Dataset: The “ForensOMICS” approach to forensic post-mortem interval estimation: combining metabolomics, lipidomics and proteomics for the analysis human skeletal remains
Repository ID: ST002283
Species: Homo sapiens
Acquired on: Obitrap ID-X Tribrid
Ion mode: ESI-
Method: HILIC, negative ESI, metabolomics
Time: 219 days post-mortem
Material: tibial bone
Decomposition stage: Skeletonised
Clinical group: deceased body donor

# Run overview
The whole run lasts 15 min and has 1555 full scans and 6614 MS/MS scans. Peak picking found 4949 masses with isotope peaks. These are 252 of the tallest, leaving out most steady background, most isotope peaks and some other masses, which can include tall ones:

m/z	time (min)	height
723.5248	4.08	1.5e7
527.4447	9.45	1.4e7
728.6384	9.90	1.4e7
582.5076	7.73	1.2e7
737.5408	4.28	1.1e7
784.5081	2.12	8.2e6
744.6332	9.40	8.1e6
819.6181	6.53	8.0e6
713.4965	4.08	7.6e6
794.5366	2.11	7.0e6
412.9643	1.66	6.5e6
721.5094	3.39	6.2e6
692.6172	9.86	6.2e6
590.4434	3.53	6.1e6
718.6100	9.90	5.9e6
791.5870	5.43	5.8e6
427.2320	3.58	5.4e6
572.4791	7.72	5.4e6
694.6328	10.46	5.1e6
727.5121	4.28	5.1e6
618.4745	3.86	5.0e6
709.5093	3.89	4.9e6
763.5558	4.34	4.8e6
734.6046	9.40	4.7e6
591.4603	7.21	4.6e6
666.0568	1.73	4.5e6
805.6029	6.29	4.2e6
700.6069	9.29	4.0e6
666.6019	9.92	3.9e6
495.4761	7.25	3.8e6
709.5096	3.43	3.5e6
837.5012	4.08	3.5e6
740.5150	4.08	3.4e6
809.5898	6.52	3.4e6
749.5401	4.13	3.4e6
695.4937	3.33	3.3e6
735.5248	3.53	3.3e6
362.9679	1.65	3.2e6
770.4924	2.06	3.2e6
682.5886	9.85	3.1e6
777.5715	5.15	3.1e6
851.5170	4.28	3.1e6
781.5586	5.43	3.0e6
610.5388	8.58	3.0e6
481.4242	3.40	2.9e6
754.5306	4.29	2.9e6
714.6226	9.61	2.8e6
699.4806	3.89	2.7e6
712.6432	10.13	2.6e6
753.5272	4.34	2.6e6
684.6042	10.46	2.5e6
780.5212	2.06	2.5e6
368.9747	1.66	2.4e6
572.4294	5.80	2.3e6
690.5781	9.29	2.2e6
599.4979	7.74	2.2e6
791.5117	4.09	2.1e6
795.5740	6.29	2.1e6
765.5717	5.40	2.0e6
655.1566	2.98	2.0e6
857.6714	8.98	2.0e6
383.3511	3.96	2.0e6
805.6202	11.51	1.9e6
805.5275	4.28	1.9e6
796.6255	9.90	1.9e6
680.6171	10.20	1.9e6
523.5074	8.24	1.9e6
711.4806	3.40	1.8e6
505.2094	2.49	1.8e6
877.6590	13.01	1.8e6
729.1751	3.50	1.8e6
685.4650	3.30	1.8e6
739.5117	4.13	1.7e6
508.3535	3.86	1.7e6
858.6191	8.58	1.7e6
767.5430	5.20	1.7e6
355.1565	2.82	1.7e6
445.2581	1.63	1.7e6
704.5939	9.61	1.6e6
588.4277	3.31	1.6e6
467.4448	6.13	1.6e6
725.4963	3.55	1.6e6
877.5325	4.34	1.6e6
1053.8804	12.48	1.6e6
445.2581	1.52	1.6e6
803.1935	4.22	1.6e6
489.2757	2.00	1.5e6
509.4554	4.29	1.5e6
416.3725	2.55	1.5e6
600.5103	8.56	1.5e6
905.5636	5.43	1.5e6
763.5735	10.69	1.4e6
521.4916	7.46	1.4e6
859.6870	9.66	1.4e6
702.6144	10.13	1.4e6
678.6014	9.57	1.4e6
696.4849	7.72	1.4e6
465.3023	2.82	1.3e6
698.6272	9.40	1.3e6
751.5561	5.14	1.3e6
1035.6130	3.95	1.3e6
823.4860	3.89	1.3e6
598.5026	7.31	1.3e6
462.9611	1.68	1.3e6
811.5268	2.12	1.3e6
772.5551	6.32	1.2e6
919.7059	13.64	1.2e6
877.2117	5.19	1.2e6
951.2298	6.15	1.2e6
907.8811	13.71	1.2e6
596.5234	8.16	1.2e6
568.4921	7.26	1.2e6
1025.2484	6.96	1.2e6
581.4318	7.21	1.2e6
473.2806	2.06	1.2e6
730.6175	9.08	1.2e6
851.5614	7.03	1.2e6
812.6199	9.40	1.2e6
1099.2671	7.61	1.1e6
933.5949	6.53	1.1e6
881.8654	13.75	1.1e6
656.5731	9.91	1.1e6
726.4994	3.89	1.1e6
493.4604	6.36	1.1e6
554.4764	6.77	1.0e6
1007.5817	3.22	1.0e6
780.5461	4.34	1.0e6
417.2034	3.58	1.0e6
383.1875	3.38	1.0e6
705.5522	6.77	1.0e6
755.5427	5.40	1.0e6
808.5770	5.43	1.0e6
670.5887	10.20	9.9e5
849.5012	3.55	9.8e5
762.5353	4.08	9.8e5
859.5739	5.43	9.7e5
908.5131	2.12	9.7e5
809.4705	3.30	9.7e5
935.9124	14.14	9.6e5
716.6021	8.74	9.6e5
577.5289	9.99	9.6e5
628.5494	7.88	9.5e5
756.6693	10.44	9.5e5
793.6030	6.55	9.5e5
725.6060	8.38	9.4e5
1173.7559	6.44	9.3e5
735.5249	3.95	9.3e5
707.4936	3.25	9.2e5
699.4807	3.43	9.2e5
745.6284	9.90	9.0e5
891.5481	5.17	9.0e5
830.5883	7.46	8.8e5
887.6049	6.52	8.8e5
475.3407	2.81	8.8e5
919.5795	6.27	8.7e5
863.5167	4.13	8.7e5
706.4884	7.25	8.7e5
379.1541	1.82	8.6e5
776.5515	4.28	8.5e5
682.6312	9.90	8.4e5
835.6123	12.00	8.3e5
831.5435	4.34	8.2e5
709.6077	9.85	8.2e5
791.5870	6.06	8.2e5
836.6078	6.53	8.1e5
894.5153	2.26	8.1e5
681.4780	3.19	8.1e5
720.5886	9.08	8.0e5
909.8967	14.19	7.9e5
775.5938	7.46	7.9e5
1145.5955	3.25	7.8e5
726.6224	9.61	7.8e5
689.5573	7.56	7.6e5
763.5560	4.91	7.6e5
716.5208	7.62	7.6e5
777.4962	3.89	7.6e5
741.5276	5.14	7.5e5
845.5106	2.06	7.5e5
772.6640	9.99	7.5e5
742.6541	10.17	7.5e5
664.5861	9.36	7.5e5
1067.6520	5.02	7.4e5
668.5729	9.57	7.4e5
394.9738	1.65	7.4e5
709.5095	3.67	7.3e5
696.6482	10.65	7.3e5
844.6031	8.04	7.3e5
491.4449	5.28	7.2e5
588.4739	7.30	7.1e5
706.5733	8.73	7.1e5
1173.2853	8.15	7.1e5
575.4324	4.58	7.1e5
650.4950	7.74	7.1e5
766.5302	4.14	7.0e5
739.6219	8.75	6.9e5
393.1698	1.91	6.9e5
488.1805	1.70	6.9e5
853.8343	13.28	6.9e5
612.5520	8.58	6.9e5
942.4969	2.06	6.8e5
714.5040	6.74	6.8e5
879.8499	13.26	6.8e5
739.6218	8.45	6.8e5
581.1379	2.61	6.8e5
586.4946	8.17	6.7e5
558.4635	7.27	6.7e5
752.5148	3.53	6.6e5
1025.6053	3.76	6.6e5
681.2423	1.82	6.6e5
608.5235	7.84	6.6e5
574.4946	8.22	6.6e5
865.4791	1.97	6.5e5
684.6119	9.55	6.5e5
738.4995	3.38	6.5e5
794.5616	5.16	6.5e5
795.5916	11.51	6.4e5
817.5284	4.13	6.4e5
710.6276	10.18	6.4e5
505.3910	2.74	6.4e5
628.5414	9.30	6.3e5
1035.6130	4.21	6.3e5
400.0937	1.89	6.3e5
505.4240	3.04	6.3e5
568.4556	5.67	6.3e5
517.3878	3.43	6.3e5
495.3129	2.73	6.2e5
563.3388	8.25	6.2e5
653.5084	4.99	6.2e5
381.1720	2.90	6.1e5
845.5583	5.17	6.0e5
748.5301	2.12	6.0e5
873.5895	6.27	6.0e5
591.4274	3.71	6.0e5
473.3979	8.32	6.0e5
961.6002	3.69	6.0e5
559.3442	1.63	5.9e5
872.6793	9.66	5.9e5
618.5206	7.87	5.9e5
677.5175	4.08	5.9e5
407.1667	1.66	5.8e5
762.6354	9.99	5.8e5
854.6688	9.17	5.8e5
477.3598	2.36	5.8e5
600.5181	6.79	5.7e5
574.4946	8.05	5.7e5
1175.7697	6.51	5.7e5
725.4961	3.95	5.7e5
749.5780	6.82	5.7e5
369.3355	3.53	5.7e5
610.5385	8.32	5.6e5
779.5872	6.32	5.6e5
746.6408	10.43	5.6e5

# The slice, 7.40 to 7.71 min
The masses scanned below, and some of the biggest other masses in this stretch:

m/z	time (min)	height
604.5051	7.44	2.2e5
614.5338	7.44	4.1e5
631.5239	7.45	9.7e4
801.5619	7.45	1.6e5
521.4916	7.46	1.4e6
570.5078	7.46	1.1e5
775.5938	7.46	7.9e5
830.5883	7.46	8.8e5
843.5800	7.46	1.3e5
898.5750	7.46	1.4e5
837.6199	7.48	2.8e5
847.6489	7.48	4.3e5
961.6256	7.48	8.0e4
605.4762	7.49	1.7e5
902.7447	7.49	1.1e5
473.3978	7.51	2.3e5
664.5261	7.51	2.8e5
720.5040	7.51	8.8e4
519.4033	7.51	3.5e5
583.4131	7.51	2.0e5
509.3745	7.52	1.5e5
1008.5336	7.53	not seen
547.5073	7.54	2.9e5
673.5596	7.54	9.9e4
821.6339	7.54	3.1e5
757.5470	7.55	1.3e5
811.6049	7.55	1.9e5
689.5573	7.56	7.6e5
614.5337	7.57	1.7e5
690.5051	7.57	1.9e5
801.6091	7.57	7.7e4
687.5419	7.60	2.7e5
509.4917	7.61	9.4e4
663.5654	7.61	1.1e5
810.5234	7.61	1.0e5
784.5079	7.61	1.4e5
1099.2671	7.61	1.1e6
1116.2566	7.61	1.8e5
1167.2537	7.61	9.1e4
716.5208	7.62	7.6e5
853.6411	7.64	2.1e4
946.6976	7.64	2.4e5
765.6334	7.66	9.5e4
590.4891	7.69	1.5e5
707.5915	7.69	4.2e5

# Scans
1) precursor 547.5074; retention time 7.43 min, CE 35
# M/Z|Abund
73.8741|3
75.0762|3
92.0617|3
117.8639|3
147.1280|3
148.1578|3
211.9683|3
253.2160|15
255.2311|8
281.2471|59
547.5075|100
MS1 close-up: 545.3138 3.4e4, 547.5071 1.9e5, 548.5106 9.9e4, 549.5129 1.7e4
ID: C36H67O3-; most likely C36H68O3 as [M-H]-. No structure assigned.
Peak assignments:
547.5075: C36H67O3- (precursor)
281.2471: C18H33O2-
255.2311: C16H31O2-
253.2160: C16H29O2-

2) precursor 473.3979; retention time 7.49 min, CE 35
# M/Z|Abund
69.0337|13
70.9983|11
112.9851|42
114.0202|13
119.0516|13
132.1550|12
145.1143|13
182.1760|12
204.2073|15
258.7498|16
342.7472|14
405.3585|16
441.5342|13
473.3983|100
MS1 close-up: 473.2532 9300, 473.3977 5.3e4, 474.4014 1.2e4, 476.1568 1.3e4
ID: Best ion formula, uncertain: C31H53O3-. Another ion of the same compound would help confirm this. Some main peaks are unassigned, so the spectrum may be mixed.

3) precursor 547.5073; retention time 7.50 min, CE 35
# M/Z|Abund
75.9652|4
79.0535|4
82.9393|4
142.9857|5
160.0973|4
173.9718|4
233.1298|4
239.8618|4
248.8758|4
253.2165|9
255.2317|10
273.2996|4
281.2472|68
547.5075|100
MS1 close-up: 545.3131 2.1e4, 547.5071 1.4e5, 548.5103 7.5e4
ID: Candidate ion formulas, none certain: C36H67O3- 0.77; C31H67N2O5- 0.17. The first would be C36H68O3 as [M-H]-. If C36H67O3-: peaks explained: 281.2472 C18H33O2-, 255.2317 C16H31O2-, 253.2165 C16H29O2-, 79.0535 C6H7-.

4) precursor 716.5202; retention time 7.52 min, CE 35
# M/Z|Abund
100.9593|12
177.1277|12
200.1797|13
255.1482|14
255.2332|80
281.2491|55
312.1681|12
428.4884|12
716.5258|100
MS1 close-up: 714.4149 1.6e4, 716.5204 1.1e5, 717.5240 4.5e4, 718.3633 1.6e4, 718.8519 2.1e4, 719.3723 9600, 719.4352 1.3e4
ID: Probably PE 34:1, C39H76NO8P, as [M-H]-.
Peak assignments:
716.5258: C39H75NO8P- (precursor)
281.2491: C18H33O2-
255.2332: C16H31O2-
177.1277: C12H17O-

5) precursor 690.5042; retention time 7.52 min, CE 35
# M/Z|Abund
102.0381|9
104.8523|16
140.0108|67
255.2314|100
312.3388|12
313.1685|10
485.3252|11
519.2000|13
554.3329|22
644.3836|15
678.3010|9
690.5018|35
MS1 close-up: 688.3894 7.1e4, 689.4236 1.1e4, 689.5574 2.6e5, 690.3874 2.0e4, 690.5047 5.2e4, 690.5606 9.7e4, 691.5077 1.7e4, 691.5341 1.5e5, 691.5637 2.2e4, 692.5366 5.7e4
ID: C37H73NO8P-; most likely C37H74NO8P as [M-H]-. No structure assigned. The spectrum may be mixed.
Peak assignments:
690.5018: C37H73NO8P- (precursor)
485.3252: C23H50O8P-
255.2314: C16H31O2-
140.0108: C2H7NO4P-

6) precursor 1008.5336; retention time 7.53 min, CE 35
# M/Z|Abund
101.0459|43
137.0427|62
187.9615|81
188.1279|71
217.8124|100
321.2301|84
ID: Best ion formula, uncertain: C53H79NNaO16-. Another ion of the same compound would help confirm this.

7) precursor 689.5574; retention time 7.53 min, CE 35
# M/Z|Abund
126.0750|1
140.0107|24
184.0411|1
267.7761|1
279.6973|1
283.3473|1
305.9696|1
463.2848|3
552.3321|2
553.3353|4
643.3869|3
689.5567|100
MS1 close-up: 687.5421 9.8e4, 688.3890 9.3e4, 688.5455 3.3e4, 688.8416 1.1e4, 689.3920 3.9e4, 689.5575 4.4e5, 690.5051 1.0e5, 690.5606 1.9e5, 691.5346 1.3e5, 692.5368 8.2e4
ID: Probably PE-Cer 36:0;O2, C38H79N2O6P, as [M-H]-.
Peak assignments:
689.5567: C38H78N2O6P- (precursor)
140.0107: C2H7NO4P-

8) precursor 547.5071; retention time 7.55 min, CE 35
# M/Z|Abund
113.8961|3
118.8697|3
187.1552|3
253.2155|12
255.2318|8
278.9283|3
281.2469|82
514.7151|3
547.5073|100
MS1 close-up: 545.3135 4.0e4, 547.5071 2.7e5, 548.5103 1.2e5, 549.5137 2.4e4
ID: C36H67O3-; most likely C36H68O3 as [M-H]-. No structure assigned.
Peak assignments:
547.5073: C36H67O3- (precursor)
281.2469: C18H33O2-
255.2318: C16H31O2-
253.2155: C16H29O2-

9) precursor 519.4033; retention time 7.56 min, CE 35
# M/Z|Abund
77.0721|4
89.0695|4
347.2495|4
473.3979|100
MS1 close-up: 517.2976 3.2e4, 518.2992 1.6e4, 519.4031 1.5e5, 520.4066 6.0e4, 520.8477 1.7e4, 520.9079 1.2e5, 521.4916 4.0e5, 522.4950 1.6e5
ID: Comes out with scan 2, and the two masses fit one molecule, C31H54O3, as [M-H]- there and [M+HCOO]- here. The ion is then C32H55O5-.
Peak assignments:
473.3979: C31H53O3-

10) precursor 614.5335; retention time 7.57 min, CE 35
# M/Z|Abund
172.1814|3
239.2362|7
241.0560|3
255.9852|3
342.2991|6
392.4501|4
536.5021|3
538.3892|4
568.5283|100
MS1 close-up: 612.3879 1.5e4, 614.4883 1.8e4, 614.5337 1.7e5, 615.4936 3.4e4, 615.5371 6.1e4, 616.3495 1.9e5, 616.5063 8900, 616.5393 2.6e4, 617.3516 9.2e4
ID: Composition C36H72NO6-; not identified further. Likely class: Sphingolipids.
Peak assignments:
568.5283: C35H70NO4-
342.2991: C20H40NO3-
239.2362: C16H31O-

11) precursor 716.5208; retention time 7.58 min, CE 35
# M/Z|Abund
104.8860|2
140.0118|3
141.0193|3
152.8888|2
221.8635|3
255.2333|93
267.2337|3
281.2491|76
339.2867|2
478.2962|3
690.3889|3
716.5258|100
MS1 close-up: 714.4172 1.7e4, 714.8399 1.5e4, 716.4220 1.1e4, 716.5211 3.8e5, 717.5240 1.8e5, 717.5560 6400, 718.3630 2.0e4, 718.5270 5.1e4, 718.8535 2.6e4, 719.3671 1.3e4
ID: Lipid: PE 16:0_18:1 (C39H76NO8P, [M-H]-).
Peak assignments:
716.5258: C39H75NO8P- (precursor)
281.2491: C18H33O2-
255.2333: C16H31O2-

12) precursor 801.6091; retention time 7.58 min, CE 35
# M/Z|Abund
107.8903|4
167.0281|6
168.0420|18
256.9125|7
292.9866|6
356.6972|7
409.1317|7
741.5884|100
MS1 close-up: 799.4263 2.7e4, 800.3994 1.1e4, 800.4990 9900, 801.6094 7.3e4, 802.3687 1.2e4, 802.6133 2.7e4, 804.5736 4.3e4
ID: SM 38:2;O2, C43H85N2O6P, [M+HCOO]-; sphingomyelin by its class-specific fragments. Only the total of carbons and double bonds is known.
Peak assignments:
741.5884: C42H82N2O6P-
168.0420: C4H11NO4P-

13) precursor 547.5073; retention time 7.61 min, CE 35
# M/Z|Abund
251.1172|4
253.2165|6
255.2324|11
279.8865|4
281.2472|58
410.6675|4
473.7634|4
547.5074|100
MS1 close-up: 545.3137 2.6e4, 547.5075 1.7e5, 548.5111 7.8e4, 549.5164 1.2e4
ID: C36H67O3-; most likely C36H68O3 as [M-H]-. No structure assigned.
Peak assignments:
547.5074: C36H67O3- (precursor)
281.2472: C18H33O2-
255.2324: C16H31O2-
253.2165: C16H29O2-

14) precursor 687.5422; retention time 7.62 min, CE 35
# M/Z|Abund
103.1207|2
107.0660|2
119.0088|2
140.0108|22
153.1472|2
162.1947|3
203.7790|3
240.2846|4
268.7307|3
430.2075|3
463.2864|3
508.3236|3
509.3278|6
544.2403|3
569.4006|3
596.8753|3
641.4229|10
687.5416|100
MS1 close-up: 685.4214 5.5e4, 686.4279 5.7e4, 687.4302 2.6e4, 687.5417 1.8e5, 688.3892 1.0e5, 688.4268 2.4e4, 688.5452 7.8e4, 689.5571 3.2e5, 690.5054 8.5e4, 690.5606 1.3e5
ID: Probably PE-Cer 36:1;O2, C38H77N2O6P, as [M-H]-.

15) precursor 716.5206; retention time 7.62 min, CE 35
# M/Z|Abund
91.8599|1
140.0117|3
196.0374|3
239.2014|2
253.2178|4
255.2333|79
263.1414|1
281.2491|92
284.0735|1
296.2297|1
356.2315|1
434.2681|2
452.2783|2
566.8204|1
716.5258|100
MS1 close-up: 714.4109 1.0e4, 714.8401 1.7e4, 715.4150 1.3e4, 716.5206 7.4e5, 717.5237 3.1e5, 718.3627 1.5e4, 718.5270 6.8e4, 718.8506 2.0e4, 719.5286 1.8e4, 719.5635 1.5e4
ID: Level 3: PE 16:0_18:1 | C39H76NO8P | [M-H]-.
Peak assignments:
716.5258: C39H75NO8P- (precursor)
281.2491: C18H33O2-
255.2333: C16H31O2-
253.2178: C16H29O2-

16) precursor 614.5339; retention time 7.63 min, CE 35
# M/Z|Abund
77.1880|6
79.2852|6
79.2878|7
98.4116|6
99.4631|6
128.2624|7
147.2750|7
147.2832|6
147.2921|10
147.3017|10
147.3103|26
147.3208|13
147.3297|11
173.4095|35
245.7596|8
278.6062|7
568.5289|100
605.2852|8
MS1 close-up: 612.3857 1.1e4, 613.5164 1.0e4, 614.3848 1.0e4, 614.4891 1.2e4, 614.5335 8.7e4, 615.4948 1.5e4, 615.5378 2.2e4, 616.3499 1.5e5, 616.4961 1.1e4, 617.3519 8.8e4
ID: Best ion formula, uncertain: C36H72NO6-. Some main peaks are unassigned, so the spectrum may be mixed.

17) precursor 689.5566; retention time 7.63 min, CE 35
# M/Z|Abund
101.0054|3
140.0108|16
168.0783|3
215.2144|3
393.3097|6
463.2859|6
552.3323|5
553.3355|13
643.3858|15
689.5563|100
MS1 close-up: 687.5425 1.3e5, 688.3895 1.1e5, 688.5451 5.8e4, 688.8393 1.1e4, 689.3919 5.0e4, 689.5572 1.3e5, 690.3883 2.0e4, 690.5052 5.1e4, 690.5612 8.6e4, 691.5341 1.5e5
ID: Probably PE-Cer 36:0;O2, C38H79N2O6P, as [M-H]-.

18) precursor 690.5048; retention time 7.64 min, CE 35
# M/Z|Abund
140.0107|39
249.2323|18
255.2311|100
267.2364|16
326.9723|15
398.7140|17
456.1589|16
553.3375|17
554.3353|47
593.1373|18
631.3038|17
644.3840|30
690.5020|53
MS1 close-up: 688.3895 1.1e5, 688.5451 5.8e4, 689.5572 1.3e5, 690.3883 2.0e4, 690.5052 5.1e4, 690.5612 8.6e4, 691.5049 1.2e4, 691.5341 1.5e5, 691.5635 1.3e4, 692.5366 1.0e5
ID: Composition C37H73NO8P-; not identified further. A better scan would help confirm this. The spectrum may be mixed.

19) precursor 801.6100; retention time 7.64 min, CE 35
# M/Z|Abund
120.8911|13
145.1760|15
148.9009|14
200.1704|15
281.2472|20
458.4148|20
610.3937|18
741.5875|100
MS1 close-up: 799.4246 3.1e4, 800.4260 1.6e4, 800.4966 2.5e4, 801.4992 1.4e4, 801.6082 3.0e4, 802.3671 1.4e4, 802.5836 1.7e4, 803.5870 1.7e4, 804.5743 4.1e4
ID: A weak lead: PE-Cer 40:2;O2, C42H83N2O6P, [M+CH3COO]-. A better scan would help confirm this.
Peak assignments:
741.5875: C42H82N2O6P-
281.2472: C18H33O2-

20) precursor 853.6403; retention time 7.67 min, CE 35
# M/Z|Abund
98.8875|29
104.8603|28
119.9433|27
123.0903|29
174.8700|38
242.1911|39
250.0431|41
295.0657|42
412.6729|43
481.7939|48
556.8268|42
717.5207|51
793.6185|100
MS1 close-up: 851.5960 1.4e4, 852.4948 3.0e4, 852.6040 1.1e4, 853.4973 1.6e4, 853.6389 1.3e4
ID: Best ion formula, uncertain: C48H90N2O8P-. A better scan would help confirm this. Some main peaks are unassigned, so the spectrum may be mixed. The spectrum may be mixed.

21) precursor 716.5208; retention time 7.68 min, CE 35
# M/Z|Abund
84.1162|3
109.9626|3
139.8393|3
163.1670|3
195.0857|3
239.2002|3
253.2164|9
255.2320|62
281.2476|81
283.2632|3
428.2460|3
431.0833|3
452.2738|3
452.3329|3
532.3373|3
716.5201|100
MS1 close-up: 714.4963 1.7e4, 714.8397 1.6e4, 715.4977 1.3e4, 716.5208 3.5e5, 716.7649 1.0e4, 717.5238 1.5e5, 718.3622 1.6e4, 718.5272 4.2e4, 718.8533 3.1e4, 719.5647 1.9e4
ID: Composition C39H75NO8P-; not identified further. Likely class: Glycerophospholipids.
Peak assignments:
716.5201: C39H75NO8P- (precursor)
452.2738: C21H43NO7P-
281.2476: C18H33O2-
255.2320: C16H31O2-
253.2164: C16H29O2-

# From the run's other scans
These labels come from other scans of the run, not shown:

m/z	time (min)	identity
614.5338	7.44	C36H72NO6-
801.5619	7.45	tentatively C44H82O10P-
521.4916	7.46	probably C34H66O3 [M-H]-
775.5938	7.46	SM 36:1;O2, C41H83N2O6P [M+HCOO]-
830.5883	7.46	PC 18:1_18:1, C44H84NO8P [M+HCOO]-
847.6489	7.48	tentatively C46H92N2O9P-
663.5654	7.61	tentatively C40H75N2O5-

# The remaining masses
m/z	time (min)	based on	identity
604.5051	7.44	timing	probably [M+Cl]- of the molecule that gives 614.5338 (C35H71NO4)
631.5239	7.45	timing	probably [M+NO3]- of the molecule that gives 614.5338 (C35H71NO4)
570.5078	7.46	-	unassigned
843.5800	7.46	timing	probably [M+HCOO+HCOONa]- of the molecule that gives 775.5938 (SM 36:1;O2)
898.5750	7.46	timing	probably [M+HCOO+HCOONa]- of the molecule that gives 830.5883 (PC 18:1_18:1)
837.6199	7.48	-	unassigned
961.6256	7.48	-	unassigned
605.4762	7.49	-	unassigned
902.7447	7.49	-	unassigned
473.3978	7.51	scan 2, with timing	probably [M-H]- of the molecule that gives 519.4033 (tentatively C31H54O3)
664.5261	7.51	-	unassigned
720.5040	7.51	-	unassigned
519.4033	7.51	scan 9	tentatively C32H55O5-, which with 473.3978 and 509.3745 fits [M+HCOO]- of C31H54O3
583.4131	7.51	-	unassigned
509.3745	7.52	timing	probably [M+Cl]- of the molecule that gives 519.4033 (tentatively C31H54O3)
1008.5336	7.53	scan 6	tentatively C53H79NNaO16- (not in the survey scan, so doubtful)
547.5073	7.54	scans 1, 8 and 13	probably C36H68O3 [M-H]-
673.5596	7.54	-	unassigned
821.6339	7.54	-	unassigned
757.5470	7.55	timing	probably [M-H+HCOONa]- of the molecule that gives 689.5573 (likely PE-Cer 36:0;O2)
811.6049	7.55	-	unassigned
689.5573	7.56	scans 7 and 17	likely PE-Cer 36:0;O2, C38H79N2O6P [M-H]-
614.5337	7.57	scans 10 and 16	C36H72NO6-
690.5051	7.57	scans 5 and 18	probably C37H74NO8P [M-H]- (the spectrum may be mixed)
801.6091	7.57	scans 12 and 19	SM 38:2;O2, C43H85N2O6P [M+HCOO]-
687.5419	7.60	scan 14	likely PE-Cer 36:1;O2, C38H77N2O6P [M-H]-
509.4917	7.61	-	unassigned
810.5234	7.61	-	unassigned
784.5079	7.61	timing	probably [M-H+HCOONa]- of the molecule that gives 716.5208 (likely PE 34:1)
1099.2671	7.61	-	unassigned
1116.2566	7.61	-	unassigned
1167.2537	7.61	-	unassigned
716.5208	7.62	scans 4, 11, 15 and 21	likely PE 34:1, C39H76NO8P [M-H]-
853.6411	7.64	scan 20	tentatively C48H90N2O8P- (the spectrum may be mixed)
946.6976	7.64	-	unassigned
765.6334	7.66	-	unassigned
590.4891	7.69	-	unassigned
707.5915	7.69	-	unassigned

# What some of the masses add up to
- At 7.44 min, 3 masses probably come from one molecule, C35H71NO4: 614.5338 [M+HCOO]-, 604.5051 [M+Cl]- and 631.5239 [M+NO3]-.
- At 7.46 min, 2 masses probably come from one molecule, PC 18:1_18:1 (C44H84NO8P): 830.5883 [M+HCOO]- and 898.5750 [M+HCOO+HCOONa]-.
- At 7.46 min, 2 masses probably come from one molecule, SM 36:1;O2 (C41H83N2O6P): 775.5938 [M+HCOO]- and 843.5800 [M+HCOO+HCOONa]-.
- At 7.51 min, 3 masses probably come from one molecule, C31H54O3: 519.4033 [M+HCOO]-, 473.3978 [M-H]- and 509.3745 [M+Cl]-.
- At 7.56 min, 2 masses probably come from one molecule, likely PE-Cer 36:0;O2 (C38H79N2O6P): 689.5573 [M-H]- and 757.5470 [M-H+HCOONa]-.
- At 7.62 min, 2 masses probably come from one molecule, likely PE 34:1 (C39H76NO8P): 716.5208 [M-H]- and 784.5079 [M-H+HCOONa]-.